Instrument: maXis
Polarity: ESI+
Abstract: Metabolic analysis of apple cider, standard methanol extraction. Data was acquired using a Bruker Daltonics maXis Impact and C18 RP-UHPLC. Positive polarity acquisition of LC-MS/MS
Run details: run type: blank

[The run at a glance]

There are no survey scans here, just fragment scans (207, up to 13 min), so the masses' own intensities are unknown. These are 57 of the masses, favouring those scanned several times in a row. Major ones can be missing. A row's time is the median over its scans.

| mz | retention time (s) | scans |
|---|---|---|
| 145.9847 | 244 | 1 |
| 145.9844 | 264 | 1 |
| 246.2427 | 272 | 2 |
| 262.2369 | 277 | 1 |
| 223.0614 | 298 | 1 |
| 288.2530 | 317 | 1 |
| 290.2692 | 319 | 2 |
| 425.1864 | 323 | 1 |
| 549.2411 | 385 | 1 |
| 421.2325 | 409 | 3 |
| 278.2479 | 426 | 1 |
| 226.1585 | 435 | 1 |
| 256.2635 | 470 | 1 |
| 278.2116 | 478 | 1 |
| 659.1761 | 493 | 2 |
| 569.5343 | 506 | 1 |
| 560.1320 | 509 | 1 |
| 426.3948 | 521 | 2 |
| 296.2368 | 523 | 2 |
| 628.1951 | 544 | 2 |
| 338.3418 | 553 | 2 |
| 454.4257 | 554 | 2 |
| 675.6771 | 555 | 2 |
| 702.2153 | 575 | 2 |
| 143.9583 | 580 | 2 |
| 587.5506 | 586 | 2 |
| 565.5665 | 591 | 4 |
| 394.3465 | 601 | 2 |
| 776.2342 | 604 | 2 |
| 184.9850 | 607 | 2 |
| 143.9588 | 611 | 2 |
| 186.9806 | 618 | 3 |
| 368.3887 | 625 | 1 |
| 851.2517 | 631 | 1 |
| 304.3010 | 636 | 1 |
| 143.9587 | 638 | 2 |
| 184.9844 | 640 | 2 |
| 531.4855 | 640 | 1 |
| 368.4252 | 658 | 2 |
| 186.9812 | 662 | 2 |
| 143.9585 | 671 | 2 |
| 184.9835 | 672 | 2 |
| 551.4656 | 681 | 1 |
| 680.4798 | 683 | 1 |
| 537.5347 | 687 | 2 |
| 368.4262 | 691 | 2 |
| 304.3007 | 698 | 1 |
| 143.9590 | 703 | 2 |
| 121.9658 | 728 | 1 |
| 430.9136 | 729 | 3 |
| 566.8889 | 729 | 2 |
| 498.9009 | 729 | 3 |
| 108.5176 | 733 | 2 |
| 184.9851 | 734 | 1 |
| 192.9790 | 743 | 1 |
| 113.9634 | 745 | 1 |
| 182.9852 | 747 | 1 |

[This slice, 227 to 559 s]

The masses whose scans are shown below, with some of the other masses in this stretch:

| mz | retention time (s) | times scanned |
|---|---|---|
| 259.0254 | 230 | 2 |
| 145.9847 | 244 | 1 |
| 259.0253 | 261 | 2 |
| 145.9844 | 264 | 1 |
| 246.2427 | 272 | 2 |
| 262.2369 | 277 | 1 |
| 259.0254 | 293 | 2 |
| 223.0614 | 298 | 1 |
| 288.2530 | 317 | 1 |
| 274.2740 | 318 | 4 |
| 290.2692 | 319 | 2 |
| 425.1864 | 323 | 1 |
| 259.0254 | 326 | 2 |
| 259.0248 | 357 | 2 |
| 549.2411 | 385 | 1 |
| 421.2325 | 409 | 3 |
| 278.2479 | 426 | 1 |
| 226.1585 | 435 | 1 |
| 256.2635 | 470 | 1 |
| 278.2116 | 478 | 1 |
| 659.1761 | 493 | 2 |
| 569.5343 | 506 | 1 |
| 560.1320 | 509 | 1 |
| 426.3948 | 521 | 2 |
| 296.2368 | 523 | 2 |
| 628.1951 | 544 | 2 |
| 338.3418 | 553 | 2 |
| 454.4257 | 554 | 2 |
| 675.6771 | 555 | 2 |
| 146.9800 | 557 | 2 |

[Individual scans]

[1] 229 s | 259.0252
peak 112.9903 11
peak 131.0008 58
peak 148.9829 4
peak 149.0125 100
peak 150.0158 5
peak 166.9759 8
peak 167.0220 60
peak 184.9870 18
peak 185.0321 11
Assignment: Likely metal adduct ion.

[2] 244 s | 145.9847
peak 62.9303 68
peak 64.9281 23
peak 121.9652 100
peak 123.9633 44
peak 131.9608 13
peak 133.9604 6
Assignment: Likely inorganic or metal-containing ion.

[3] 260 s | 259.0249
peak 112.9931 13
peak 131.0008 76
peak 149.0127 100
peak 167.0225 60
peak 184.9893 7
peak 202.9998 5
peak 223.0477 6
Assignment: Likely metal adduct ion.

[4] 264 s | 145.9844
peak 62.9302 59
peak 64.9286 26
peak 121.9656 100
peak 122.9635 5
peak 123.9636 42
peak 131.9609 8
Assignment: Likely inorganic or metal-containing ion.

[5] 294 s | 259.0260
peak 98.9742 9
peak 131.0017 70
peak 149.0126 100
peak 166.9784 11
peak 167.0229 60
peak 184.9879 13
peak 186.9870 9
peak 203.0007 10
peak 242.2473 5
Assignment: Likely metal adduct ion.

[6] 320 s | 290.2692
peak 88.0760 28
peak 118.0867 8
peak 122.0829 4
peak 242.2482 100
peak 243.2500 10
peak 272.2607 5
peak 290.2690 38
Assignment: Ion formula probably C16H36NO3+.
Candidates for C16H36NO3 [M]+, with the chance of each:
- dodecyl-hydroxy-bis(2-hydroxyethyl)azanium, CCCCCCCCCCCC[N+](O)(CCO)CCO (0.43)
- something else (0.57)
Peak formulas, by exact mass:
- m/z 88.0760 C4H10NO+
- m/z 118.0867 C5H12NO2+
- m/z 242.2482 C15H32NO+
- m/z 290.2690 precursor

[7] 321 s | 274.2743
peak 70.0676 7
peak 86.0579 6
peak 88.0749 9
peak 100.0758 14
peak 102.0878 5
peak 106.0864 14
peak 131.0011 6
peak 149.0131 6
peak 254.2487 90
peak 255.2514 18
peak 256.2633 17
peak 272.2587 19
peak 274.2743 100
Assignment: The ion is C16H36NO2+.

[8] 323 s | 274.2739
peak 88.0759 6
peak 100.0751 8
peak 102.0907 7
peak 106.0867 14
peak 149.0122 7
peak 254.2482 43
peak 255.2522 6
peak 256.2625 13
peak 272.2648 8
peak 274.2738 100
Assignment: The ion is C16H36NO2+.

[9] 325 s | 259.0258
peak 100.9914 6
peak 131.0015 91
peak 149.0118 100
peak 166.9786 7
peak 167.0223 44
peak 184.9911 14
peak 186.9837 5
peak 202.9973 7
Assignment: Likely metal adduct ion.

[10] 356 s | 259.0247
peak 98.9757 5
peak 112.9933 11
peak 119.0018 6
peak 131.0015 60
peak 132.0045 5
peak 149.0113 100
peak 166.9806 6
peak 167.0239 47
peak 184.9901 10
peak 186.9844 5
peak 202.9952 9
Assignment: Likely metal adduct ion.

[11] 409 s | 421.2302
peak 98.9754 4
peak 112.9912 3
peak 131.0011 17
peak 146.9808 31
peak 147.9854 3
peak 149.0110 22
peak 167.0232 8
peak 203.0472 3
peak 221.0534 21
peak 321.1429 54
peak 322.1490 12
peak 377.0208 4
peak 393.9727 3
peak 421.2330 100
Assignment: [M+Na]+ of C18H39O7P, probably Tri(butoxyethyl)phosphate, CCCCOCCOP(=O)(OCCOCCCC)OCCOCCCC.
Candidates for C18H39O7P [M+Na]+, with the chance of each:
- Tri(butoxyethyl)phosphate, CCCCOCCOP(=O)(OCCOCCCC)OCCOCCCC (0.88)
- something else (0.12)
Peak formulas, by exact mass:
- m/z 146.9808 C2H5NaO4P+
- m/z 221.0534 C6H15NaO5P+
- m/z 321.1429 C12H27NaO6P+
- m/z 421.2330 precursor

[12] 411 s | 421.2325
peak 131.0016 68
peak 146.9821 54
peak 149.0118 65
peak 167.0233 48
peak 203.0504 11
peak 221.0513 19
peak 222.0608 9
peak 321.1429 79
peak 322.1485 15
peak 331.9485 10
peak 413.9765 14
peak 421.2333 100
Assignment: [M+Na]+ of C18H39O7P, probably Tri(butoxyethyl)phosphate, CCCCOCCOP(=O)(OCCOCCCC)OCCOCCCC. Likely class: Organic phosphoric acids and derivatives.
Candidates for C18H39O7P [M+Na]+, with the chance of each:
- Tri(butoxyethyl)phosphate, CCCCOCCOP(=O)(OCCOCCCC)OCCOCCCC (0.88)
- something else (0.12)
Peak formulas, by exact mass:
- m/z 146.9821 C2H5NaO4P+
- m/z 321.1429 C12H27NaO6P+
- m/z 421.2333 precursor

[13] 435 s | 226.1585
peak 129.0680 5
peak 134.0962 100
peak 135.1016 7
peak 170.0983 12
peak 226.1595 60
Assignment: The ion is C16H20N+. Likely class: Benzene and substituted derivatives.
Peak formulas, by exact mass:
- m/z 134.0962 C9H12N+
- m/z 226.1595 precursor

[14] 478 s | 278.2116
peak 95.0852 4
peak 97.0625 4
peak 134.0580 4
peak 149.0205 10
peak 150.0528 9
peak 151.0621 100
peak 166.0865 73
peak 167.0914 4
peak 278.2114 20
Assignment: 2-Ethylhexyl 4-(dimethylamino)benzoate, CCCCC(CC)COC(=O)c1ccc(N(C)C)cc1; C17H27NO2, [M+H]+. No standard was run. Likely class: Benzene and substituted derivatives.
Candidates for C17H27NO2 [M+H]+, with the chance of each:
- 2-Ethylhexyl 4-(dimethylamino)benzoate, CCCCC(CC)COC(=O)c1ccc(N(C)C)cc1 (0.95)
- something else (0.05)
Peak formulas, by exact mass:
- m/z 151.0621 C8H9NO2+•
- m/z 166.0865 C9H12NO2+
- m/z 278.2114 precursor

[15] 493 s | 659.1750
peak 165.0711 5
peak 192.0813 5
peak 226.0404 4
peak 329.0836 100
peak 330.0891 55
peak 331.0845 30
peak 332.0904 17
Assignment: Ion formula probably C42H29Cl2N4+.
Peak formulas, by exact mass:
- m/z 192.0813 C14H10N+
- m/z 331.0845 C20H14ClN3+•

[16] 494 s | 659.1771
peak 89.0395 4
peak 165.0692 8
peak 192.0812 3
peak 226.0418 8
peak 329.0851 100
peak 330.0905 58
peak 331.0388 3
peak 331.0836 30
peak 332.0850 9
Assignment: Ion formula probably C42H29Cl2N4+.

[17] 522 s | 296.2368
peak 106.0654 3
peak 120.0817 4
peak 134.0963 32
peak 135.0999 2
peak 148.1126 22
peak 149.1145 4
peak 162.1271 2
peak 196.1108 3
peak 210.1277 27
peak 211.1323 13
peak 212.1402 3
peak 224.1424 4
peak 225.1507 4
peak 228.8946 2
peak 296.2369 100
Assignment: Ion C21H30N+, likely [M+H]+ of C21H29N; structure open.
Peak formulas, by exact mass:
- m/z 106.0654 C7H8N+
- m/z 120.0817 C8H10N+
- m/z 134.0963 C9H12N+
- m/z 148.1126 C10H14N+
- m/z 162.1271 C11H16N+
- m/z 196.1108 C14H14N+
- m/z 210.1277 C15H16N+
- m/z 224.1424 C16H18N+
- m/z 225.1507 C16H19N+•
- m/z 296.2369 precursor

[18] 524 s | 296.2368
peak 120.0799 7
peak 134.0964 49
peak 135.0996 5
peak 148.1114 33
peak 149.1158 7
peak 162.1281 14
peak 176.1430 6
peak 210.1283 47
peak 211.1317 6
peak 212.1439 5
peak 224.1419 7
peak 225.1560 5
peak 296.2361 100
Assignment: Ion C21H30N+, likely [M+H]+ of C21H29N; structure open. A better scan would help confirm this.
Peak formulas, by exact mass:
- m/z 120.0799 C8H10N+
- m/z 134.0964 C9H12N+
- m/z 148.1114 C10H14N+
- m/z 162.1281 C11H16N+
- m/z 176.1430 C12H18N+
- m/z 210.1283 C15H16N+
- m/z 212.1439 C15H18N+
- m/z 224.1419 C16H18N+
- m/z 296.2361 precursor

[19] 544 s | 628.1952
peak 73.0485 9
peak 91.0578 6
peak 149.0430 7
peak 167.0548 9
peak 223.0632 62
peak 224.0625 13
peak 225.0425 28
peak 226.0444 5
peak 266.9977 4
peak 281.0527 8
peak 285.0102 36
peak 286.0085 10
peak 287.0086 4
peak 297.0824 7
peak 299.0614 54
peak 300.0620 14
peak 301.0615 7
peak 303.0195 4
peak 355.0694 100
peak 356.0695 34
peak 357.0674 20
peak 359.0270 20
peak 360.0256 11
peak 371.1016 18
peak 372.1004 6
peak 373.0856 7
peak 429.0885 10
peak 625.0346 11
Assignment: Likely siloxane background ion.

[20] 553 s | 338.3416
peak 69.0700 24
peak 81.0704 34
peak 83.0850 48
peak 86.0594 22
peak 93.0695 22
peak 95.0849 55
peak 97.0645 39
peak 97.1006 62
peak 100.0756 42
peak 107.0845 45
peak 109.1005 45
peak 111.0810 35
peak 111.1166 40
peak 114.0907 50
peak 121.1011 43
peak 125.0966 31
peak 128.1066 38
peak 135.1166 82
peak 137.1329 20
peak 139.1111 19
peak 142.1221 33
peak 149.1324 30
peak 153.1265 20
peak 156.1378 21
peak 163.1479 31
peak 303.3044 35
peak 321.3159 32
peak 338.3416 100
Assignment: Lipid FA 22:1 amide (C22H43NO, [M+H]+), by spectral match.
Peak formulas, by exact mass:
- m/z 69.0700 C5H9+
- m/z 81.0704 C6H9+
- m/z 83.0850 C6H11+
- m/z 86.0594 C4H8NO+
- m/z 93.0695 C7H9+
- m/z 95.0849 C7H11+
- m/z 97.0645 C6H9O+
- m/z 97.1006 C7H13+
- m/z 100.0756 C5H10NO+
- m/z 107.0845 C8H11+
- m/z 109.1005 C8H13+
- m/z 111.0810 C7H11O+
- m/z 111.1166 C8H15+
- m/z 114.0907 C6H12NO+
- m/z 121.1011 C9H13+
- m/z 125.0966 C8H13O+
- m/z 128.1066 C7H14NO+
- m/z 135.1166 C10H15+
- m/z 137.1329 C10H17+
- m/z 139.1111 C9H15O+
- m/z 142.1221 C8H16NO+
- m/z 149.1324 C11H17+
- m/z 153.1265 C10H17O+
- m/z 156.1378 C9H18NO+
- m/z 163.1479 C12H19+
- m/z 303.3044 C22H39+
- m/z 321.3159 C22H41O+
- m/z 338.3416 precursor

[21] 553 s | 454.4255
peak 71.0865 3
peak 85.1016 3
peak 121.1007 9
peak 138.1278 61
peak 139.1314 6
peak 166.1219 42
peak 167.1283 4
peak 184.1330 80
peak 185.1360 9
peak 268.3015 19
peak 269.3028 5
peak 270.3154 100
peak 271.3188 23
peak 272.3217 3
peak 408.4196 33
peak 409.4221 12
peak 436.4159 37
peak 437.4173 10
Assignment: Tentatively 10-(octadecylamino)-10-oxodecanoic acid, CCCCCCCCCCCCCCCCCCNC(=O)CCCCCCCCC(=O)O or a related isomer (C28H55NO3, [M+H]+). Likely class: Fatty Acyls.
Peak formulas, by exact mass:
- m/z 121.1007 C9H13+
- m/z 138.1278 C9H16N+
- m/z 166.1219 C10H16NO+
- m/z 184.1330 C10H18NO2+
- m/z 268.3015 C18H38N+
- m/z 270.3154 C18H40N+
- m/z 408.4196 C27H54NO+
- m/z 436.4159 C28H54NO2+

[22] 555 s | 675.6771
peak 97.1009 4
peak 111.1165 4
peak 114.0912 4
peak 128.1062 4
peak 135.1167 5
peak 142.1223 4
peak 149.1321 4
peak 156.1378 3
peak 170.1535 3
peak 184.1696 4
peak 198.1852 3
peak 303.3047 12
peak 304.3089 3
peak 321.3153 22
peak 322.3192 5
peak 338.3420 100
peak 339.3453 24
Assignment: Elutes with scan 20, and the two masses fit one molecule, C22H43NO, as [M+H]+ there and [2M+H]+ here. So this ion is probably C44H87N2O2+.
Peak formulas, by exact mass:
- m/z 97.1009 C7H13+
- m/z 114.0912 C6H12NO+
- m/z 135.1167 C10H15+
- m/z 303.3047 C22H39+
- m/z 321.3153 C22H41O+
- m/z 338.3420 C22H44NO+

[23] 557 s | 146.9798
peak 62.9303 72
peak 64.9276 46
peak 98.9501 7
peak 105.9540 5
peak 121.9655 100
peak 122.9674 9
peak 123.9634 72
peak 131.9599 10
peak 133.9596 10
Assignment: Likely inorganic or metal-containing ion.

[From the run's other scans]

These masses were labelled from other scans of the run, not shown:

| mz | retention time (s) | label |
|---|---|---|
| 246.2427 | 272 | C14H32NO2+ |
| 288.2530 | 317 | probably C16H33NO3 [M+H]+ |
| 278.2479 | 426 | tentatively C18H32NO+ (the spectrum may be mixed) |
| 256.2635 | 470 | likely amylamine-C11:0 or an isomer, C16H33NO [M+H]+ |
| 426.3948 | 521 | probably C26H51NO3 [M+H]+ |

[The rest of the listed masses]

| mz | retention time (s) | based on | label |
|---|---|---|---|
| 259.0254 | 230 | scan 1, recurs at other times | probably a metal adduct ion (perhaps background, or a peak's tail) |
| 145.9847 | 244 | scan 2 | probably an inorganic or metal-containing ion |
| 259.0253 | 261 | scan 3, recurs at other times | probably a metal adduct ion (perhaps background, or a peak's tail) |
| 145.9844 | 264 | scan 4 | probably an inorganic or metal-containing ion |
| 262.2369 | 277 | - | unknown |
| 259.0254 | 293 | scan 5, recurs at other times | probably a metal adduct ion (perhaps background, or a peak's tail) |
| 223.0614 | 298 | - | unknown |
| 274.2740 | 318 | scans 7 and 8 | probably C16H36NO2+ |
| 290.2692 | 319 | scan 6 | tentatively C16H36NO3+ |
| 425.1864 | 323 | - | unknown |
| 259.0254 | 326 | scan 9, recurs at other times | probably a metal adduct ion (perhaps background, or a peak's tail) |
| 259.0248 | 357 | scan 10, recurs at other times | probably a metal adduct ion (perhaps background, or a peak's tail) |
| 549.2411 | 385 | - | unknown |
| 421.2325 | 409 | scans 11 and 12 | likely Tri(butoxyethyl)phosphate, C18H39O7P [M+Na]+, usually a lab contaminant |
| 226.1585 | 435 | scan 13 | C16H20N+ |
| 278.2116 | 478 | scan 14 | 2-Ethylhexyl 4-(dimethylamino)benzoate, C17H27NO2 [M+H]+ |
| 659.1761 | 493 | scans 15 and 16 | tentatively C42H29Cl2N4+ |
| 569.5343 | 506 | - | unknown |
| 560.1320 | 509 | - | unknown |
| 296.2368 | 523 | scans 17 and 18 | probably C21H29N [M+H]+ |
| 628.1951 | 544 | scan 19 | probably a siloxane background ion |
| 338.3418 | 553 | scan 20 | putatively FA 22:1 amide, C22H43NO [M+H]+, usually a lab contaminant |
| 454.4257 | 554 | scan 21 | tentatively 10-(octadecylamino)-10-oxodecanoic acid or an isomer, C28H55NO3 [M+H]+, usually a lab contaminant |
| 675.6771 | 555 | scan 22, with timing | probably [2M+H]+ of the molecule that gives 338.3418 (putatively FA 22:1 amide), usually a lab contaminant |
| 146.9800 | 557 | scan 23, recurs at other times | probably an inorganic or metal-containing ion (perhaps background, or a peak's tail) |

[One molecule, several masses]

- At 553 s, 2 masses probably come from one molecule, putatively FA 22:1 amide (C22H43NO), usually a lab contaminant: 338.3418 [M+H]+ and 675.6771 [2M+H]+.